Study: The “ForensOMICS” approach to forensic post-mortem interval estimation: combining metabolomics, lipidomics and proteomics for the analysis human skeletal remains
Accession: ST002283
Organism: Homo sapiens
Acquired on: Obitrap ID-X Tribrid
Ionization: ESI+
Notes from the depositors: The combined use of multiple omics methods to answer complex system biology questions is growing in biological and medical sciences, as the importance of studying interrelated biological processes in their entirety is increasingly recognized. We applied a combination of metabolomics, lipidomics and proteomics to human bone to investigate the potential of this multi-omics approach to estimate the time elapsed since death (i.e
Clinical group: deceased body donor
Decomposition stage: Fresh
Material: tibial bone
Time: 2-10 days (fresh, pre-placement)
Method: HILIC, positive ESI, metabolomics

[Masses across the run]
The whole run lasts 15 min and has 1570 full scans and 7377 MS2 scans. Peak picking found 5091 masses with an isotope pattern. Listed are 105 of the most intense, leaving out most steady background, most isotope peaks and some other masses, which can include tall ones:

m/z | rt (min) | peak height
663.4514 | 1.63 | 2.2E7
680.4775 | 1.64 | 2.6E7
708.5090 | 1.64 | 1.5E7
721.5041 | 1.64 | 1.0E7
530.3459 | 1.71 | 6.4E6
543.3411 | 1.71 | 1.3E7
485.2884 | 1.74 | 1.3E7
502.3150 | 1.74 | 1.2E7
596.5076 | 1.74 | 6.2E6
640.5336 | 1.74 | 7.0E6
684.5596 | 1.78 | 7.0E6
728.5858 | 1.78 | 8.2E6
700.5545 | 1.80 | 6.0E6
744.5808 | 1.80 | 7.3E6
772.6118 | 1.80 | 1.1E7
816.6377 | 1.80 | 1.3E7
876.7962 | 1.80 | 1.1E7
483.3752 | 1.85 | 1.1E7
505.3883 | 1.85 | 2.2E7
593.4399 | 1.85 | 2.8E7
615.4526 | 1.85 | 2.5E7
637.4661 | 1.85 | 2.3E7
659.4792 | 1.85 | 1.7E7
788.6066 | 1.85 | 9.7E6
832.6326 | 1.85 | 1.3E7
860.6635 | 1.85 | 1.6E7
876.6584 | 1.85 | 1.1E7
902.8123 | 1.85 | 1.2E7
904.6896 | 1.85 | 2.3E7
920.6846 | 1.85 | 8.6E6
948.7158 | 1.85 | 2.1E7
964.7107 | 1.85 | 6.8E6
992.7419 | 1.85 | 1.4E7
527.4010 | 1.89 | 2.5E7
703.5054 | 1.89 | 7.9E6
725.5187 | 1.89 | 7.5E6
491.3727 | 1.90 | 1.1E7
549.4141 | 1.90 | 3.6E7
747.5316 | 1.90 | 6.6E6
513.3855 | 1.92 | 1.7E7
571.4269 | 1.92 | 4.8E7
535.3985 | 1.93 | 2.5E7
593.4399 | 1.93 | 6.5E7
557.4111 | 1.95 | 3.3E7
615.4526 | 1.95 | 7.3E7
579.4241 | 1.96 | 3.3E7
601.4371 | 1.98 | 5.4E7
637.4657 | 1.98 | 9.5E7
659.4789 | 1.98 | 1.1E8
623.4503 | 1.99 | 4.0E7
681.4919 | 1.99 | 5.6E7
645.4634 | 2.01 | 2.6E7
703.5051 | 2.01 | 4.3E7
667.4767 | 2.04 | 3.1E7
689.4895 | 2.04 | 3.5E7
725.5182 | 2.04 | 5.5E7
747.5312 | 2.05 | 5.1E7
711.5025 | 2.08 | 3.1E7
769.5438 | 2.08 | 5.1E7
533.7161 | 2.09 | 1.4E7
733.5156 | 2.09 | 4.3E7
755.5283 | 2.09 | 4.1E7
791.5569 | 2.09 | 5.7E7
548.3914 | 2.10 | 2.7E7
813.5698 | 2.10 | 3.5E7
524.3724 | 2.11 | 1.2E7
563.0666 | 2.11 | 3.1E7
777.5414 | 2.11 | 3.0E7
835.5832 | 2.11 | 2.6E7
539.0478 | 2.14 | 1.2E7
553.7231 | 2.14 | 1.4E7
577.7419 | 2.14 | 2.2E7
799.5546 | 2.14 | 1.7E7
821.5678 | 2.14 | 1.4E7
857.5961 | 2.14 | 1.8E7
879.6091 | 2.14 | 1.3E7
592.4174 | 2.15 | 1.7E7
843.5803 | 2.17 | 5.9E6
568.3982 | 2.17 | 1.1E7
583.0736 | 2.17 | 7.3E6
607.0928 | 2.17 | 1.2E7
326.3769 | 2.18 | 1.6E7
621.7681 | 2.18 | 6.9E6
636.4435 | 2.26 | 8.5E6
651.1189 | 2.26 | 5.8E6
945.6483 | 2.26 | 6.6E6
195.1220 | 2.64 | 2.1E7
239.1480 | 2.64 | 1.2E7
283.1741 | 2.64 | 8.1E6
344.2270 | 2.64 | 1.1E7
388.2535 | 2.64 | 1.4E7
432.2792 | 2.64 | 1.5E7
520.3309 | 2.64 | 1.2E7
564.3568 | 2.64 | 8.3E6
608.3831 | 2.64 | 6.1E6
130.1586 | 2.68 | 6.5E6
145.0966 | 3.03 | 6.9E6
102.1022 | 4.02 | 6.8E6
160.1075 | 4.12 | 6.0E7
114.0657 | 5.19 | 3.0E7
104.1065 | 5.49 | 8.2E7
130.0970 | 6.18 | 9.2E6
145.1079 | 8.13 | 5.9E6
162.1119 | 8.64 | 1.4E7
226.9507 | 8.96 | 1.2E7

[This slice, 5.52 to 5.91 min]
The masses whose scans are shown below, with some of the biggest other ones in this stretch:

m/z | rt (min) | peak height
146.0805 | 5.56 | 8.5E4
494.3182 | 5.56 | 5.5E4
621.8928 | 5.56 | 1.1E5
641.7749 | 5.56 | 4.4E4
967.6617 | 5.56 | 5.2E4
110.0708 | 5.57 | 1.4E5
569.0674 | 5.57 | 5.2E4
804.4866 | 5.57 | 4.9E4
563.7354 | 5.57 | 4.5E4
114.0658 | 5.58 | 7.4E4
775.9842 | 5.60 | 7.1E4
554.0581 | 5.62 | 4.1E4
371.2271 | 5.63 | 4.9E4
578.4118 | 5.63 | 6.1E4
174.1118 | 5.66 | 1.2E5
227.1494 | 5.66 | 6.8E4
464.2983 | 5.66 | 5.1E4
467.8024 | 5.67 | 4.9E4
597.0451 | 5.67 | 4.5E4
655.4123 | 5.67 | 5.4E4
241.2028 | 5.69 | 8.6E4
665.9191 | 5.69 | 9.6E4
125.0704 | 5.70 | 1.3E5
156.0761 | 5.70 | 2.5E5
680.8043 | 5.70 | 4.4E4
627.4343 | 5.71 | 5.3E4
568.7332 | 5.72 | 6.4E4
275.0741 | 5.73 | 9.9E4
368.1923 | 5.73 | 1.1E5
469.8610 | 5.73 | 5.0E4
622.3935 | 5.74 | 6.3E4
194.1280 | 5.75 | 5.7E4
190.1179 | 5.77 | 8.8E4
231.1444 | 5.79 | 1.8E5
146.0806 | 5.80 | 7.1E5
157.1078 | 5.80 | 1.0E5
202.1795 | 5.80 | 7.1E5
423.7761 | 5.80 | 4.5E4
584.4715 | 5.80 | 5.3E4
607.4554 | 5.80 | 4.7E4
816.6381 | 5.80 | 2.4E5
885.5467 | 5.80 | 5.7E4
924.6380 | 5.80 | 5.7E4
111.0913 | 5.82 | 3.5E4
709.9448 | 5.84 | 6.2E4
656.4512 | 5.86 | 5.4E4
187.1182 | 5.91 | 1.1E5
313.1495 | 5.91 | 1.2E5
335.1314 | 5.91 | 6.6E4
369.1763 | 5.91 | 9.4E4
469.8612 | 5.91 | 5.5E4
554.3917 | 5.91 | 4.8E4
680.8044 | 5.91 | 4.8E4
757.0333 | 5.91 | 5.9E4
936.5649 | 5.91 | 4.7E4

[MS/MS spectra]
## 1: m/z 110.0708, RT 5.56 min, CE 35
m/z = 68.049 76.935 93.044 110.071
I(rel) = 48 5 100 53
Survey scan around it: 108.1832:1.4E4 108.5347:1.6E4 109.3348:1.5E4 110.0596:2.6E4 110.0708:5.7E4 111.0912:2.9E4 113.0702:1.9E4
Likely formula C5H7N3 ([M+H]+, ion C5H8N3+). (p = 0.88).
Chance of each structure for C5H7N3 [M+H]+: 2-amino-4-methylpyrimidine, Cc1ccnc(N)n1 13%; 3,4-diaminopyridine, N=c1cc[nH]cc1N 4%; something else 83%
Annotated peaks: 110.071 precursor; 93.044 C5H5N2+; 68.049 C4H6N+

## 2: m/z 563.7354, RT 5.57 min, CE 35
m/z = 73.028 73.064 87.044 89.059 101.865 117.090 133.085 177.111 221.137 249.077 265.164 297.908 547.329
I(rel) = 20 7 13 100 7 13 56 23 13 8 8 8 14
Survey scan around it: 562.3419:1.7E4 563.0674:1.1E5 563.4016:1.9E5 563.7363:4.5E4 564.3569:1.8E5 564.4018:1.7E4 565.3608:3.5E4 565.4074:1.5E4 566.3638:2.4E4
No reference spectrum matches. No formula scored well. The spectrum may be mixed.

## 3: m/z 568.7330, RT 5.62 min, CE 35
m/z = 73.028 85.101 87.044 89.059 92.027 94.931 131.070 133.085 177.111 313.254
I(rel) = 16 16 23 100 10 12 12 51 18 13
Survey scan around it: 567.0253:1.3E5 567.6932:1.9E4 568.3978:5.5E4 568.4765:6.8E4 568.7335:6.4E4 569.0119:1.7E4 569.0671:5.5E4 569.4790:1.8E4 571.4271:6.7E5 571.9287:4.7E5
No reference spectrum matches. No formula scored well. The spectrum may be mixed.

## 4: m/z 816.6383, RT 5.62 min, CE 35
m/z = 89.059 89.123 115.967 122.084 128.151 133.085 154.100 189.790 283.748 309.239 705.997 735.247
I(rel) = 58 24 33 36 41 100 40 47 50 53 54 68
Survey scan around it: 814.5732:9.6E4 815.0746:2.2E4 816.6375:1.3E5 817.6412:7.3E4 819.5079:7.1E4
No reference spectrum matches. No formula scored well.

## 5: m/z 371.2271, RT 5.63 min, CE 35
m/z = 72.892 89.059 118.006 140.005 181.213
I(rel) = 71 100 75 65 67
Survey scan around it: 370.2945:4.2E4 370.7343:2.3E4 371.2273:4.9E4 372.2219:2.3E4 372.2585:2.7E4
Best ion formula, uncertain: C16H35O9+. May be an in-source fragment. Some main peaks are unassigned, so the spectrum may be mixed.

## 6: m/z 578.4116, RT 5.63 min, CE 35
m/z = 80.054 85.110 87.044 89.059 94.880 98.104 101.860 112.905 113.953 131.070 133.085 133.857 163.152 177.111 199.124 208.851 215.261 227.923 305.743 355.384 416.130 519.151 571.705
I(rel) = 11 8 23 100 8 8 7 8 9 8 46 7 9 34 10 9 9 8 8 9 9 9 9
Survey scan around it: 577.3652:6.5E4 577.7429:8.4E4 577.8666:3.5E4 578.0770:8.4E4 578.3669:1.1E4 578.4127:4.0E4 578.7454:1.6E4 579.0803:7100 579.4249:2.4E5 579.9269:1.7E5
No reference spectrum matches. No formula scored well. The spectrum may be mixed.

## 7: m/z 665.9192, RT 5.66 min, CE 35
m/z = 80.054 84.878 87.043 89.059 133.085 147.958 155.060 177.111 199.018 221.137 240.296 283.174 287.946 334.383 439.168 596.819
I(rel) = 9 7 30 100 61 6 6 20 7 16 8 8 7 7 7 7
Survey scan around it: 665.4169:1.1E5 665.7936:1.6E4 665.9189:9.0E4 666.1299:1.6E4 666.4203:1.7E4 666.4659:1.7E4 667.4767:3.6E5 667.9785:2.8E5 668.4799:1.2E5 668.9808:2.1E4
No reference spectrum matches. No formula scored well. The spectrum may be mixed.

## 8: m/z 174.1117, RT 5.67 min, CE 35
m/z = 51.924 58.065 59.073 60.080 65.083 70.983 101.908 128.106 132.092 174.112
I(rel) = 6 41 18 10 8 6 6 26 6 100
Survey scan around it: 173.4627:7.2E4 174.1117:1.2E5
Composition C8H16NO3+; not identified further. (p = 0.99).
Chance of each structure: 5-oxo-2-(trimethylazaniumyl)pentanoate, C[N+](C)(C)C(CCC=O)C(=O)[O-] as [M+H]+ 8%; C[N+](C)(C)CC(=O)CCC(=O)O as [M]+ (in silico) 3%; something else 89%
Annotated peaks: 174.112 precursor; 128.106 C7H14NO+; 60.080 C3H10N+; 58.065 C3H8N+

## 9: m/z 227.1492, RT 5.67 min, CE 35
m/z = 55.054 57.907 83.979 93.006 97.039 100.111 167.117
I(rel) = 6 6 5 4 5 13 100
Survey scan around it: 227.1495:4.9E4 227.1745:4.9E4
Best ion formula, uncertain: C10H19N4O2+. (p = 0.83) The spectrum may be mixed.
Annotated peaks: 167.117 C9H15N2O+; 100.111 C6H14N+; 97.039 C4H5N2O+; 55.054 C4H7+

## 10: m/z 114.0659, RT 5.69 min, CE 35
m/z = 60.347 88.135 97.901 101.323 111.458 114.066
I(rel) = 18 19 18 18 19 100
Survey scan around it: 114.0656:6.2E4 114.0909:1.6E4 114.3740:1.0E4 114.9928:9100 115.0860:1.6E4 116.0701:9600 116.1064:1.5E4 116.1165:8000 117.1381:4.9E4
Best ion formula, uncertain: C4H8N3O+. This scan alone may not settle the call.

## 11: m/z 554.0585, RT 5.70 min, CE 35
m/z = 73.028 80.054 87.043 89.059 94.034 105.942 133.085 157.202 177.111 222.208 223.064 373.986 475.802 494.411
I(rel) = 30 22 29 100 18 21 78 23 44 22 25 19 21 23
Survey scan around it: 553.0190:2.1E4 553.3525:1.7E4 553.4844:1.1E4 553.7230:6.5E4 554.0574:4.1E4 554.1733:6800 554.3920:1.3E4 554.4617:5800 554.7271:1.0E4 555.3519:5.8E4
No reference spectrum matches. No formula scored well. The spectrum may be mixed.

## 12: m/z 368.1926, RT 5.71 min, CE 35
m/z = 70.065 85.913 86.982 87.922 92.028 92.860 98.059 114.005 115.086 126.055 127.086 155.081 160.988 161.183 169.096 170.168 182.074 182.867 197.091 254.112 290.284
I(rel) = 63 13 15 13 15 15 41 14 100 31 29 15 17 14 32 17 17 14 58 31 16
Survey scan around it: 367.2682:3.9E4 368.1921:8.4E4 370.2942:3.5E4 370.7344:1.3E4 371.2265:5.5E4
Likely formula C16H25N5O5 ([M+H]+, ion C16H26N5O5+). (p = 0.75).
Chance of each structure for C16H25N5O5 [M+H]+: CC(NC(=O)C1CCCN1C=O)C(=O)NCC(=O)N1CCCC1C(N)=O (in silico) 20%; something else 80%
Annotated peaks: 254.112 C11H16N3O4+; 197.091 C9H13N2O3+; 169.096 C8H13N2O2+; 155.081 C7H11N2O2+; 127.086 C6H11N2O+; 126.055 C6H8NO2+; 115.086 C5H11N2O+; 114.005 C3H2N2O3+•; 98.059 C5H8NO+; 70.065 C4H8N+

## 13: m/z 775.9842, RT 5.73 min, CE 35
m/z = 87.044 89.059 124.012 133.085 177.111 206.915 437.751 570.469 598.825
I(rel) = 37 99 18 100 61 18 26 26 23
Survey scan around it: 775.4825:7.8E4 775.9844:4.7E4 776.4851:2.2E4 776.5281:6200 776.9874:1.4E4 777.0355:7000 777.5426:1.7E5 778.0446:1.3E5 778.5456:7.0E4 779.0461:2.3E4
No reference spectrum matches. No formula scored well. The spectrum may be mixed.

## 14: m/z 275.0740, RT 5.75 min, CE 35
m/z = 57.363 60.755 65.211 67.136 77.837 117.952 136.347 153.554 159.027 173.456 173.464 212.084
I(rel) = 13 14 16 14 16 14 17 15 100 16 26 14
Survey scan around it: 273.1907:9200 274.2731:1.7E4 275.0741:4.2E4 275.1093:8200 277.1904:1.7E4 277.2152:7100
[M+Na]+ of C10H12N4O4; a weak lead is Deoxyinosine, O=c1[nH]cnc2c1ncn2C1CC(O)C(CO)O1 or something close to it. Some main peaks are unassigned, so the spectrum may be mixed.

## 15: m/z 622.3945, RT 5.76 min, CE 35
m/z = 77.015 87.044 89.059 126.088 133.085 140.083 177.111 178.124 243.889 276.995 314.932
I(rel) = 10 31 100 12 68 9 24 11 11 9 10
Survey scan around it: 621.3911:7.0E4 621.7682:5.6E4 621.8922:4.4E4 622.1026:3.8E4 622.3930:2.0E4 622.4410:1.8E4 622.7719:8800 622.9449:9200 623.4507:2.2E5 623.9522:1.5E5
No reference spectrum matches. No formula scored well. The spectrum may be mixed.

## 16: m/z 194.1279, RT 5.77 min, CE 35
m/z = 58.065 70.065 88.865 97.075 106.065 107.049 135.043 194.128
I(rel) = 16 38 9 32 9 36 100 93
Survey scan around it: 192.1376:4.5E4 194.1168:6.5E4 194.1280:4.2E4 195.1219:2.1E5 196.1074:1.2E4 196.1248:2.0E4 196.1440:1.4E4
Composition C10H16N3O+; not identified further. (p = 0.95) The spectrum may be mixed.
Annotated peaks: 194.128 precursor; 107.049 C7H7O+; 106.065 C7H8N+; 97.075 C5H9N2+; 70.065 C4H8N+; 58.065 C3H8N+

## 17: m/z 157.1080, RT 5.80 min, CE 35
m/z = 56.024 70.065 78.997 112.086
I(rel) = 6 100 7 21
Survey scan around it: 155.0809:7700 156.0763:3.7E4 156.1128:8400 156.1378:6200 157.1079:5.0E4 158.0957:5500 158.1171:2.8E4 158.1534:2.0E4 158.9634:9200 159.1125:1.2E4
Likely formula C6H12N4O ([M+H]+, ion C6H13N4O+). (p = 0.75).
Chance of each structure for C6H14N4O2 [M+H-H2O]+: Arginine, NC(N)=NCCCC(N)C(=O)O 16%; something else 84%
Annotated peaks: 112.086 C5H10N3+; 70.065 C4H8N+

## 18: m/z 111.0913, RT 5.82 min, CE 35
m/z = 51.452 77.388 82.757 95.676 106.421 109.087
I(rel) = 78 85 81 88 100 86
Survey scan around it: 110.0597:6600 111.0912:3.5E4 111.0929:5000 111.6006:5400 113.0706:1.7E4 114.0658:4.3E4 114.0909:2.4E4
Best ion formula, uncertain: C6H11N2+. This scan alone may not settle the call. Some main peaks are unassigned, so the spectrum may be mixed.

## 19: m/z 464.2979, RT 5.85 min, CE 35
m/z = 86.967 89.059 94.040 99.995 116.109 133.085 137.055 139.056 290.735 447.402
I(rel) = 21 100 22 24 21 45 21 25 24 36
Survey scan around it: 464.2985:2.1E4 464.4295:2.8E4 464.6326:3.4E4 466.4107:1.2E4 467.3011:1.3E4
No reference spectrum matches. No formula scored well. The spectrum may be mixed.

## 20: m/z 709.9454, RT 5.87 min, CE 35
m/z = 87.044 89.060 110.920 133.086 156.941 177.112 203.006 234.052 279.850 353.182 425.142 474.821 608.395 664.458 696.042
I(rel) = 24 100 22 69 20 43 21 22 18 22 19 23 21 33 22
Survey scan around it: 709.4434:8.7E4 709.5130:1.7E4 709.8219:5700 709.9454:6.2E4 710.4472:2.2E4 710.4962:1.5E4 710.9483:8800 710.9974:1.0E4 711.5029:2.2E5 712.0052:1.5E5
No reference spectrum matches. No formula scored well. The spectrum may be mixed.

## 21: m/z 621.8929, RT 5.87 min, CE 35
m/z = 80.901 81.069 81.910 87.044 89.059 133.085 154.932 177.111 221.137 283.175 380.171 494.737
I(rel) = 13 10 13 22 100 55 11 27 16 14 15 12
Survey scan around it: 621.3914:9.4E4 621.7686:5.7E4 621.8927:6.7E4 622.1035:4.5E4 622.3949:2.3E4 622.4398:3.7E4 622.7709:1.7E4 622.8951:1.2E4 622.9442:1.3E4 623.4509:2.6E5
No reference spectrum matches. No formula scored well. The spectrum may be mixed.

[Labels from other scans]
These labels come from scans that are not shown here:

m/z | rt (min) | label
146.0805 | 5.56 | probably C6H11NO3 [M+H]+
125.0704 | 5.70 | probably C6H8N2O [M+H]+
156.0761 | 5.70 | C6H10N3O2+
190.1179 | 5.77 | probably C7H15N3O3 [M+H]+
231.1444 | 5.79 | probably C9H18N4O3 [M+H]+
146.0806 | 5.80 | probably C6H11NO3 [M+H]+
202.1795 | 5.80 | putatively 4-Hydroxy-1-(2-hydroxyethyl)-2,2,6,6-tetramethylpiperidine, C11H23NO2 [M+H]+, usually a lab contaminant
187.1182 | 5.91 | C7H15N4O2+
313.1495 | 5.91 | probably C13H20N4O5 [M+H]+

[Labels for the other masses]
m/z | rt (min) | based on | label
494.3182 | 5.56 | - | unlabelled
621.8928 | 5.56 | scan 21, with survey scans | probably an isotope peak of 621.3912
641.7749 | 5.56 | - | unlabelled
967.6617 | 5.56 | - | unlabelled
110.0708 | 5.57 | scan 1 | probably C5H7N3 [M+H]+
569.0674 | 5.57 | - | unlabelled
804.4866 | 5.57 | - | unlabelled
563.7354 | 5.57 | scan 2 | unlabelled
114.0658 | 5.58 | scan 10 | tentatively C4H8N3O+
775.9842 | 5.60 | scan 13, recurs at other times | unlabelled (perhaps background, or a peak's tail)
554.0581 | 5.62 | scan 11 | unlabelled
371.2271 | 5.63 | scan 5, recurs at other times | tentatively C16H35O9+ (the spectrum may be mixed) (perhaps background, or a peak's tail)
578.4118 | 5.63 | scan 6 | unlabelled
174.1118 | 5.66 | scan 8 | C8H16NO3+
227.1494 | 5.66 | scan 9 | tentatively C10H19N4O2+ (the spectrum may be mixed)
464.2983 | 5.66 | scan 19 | unlabelled
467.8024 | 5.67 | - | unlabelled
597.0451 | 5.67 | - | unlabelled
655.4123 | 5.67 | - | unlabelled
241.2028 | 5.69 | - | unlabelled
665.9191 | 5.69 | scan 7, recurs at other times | unlabelled (perhaps background, or a peak's tail)
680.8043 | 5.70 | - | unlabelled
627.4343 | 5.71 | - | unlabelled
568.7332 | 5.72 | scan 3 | unlabelled
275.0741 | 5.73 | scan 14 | tentatively Deoxyinosine or an isomer, C10H12N4O4 [M+Na]+ (the spectrum may be mixed)
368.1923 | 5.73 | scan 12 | probably C16H25N5O5 [M+H]+
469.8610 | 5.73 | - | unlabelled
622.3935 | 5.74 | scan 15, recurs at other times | unlabelled (perhaps background, or a peak's tail)
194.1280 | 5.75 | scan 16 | C10H16N3O+ (the spectrum may be mixed)
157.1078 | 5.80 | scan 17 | probably C6H12N4O [M+H]+
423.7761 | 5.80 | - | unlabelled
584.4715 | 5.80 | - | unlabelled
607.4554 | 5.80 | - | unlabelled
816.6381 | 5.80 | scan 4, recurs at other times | unlabelled (perhaps background, or a peak's tail)
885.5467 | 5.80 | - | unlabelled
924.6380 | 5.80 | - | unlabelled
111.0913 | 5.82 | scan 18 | tentatively C6H11N2+ (the spectrum may be mixed)
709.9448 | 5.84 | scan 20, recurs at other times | unlabelled (perhaps background, or a peak's tail)
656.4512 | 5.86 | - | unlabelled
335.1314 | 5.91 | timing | probably [M+Na]+ of the molecule that gives 313.1495 (C13H20N4O5)
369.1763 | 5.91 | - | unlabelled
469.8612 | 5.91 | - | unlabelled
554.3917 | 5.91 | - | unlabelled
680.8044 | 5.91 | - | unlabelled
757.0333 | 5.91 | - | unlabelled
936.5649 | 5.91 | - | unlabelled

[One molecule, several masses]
- At 5.91 min, 2 masses probably come from one molecule, C13H20N4O5: 313.1495 [M+H]+ and 335.1314 [M+Na]+.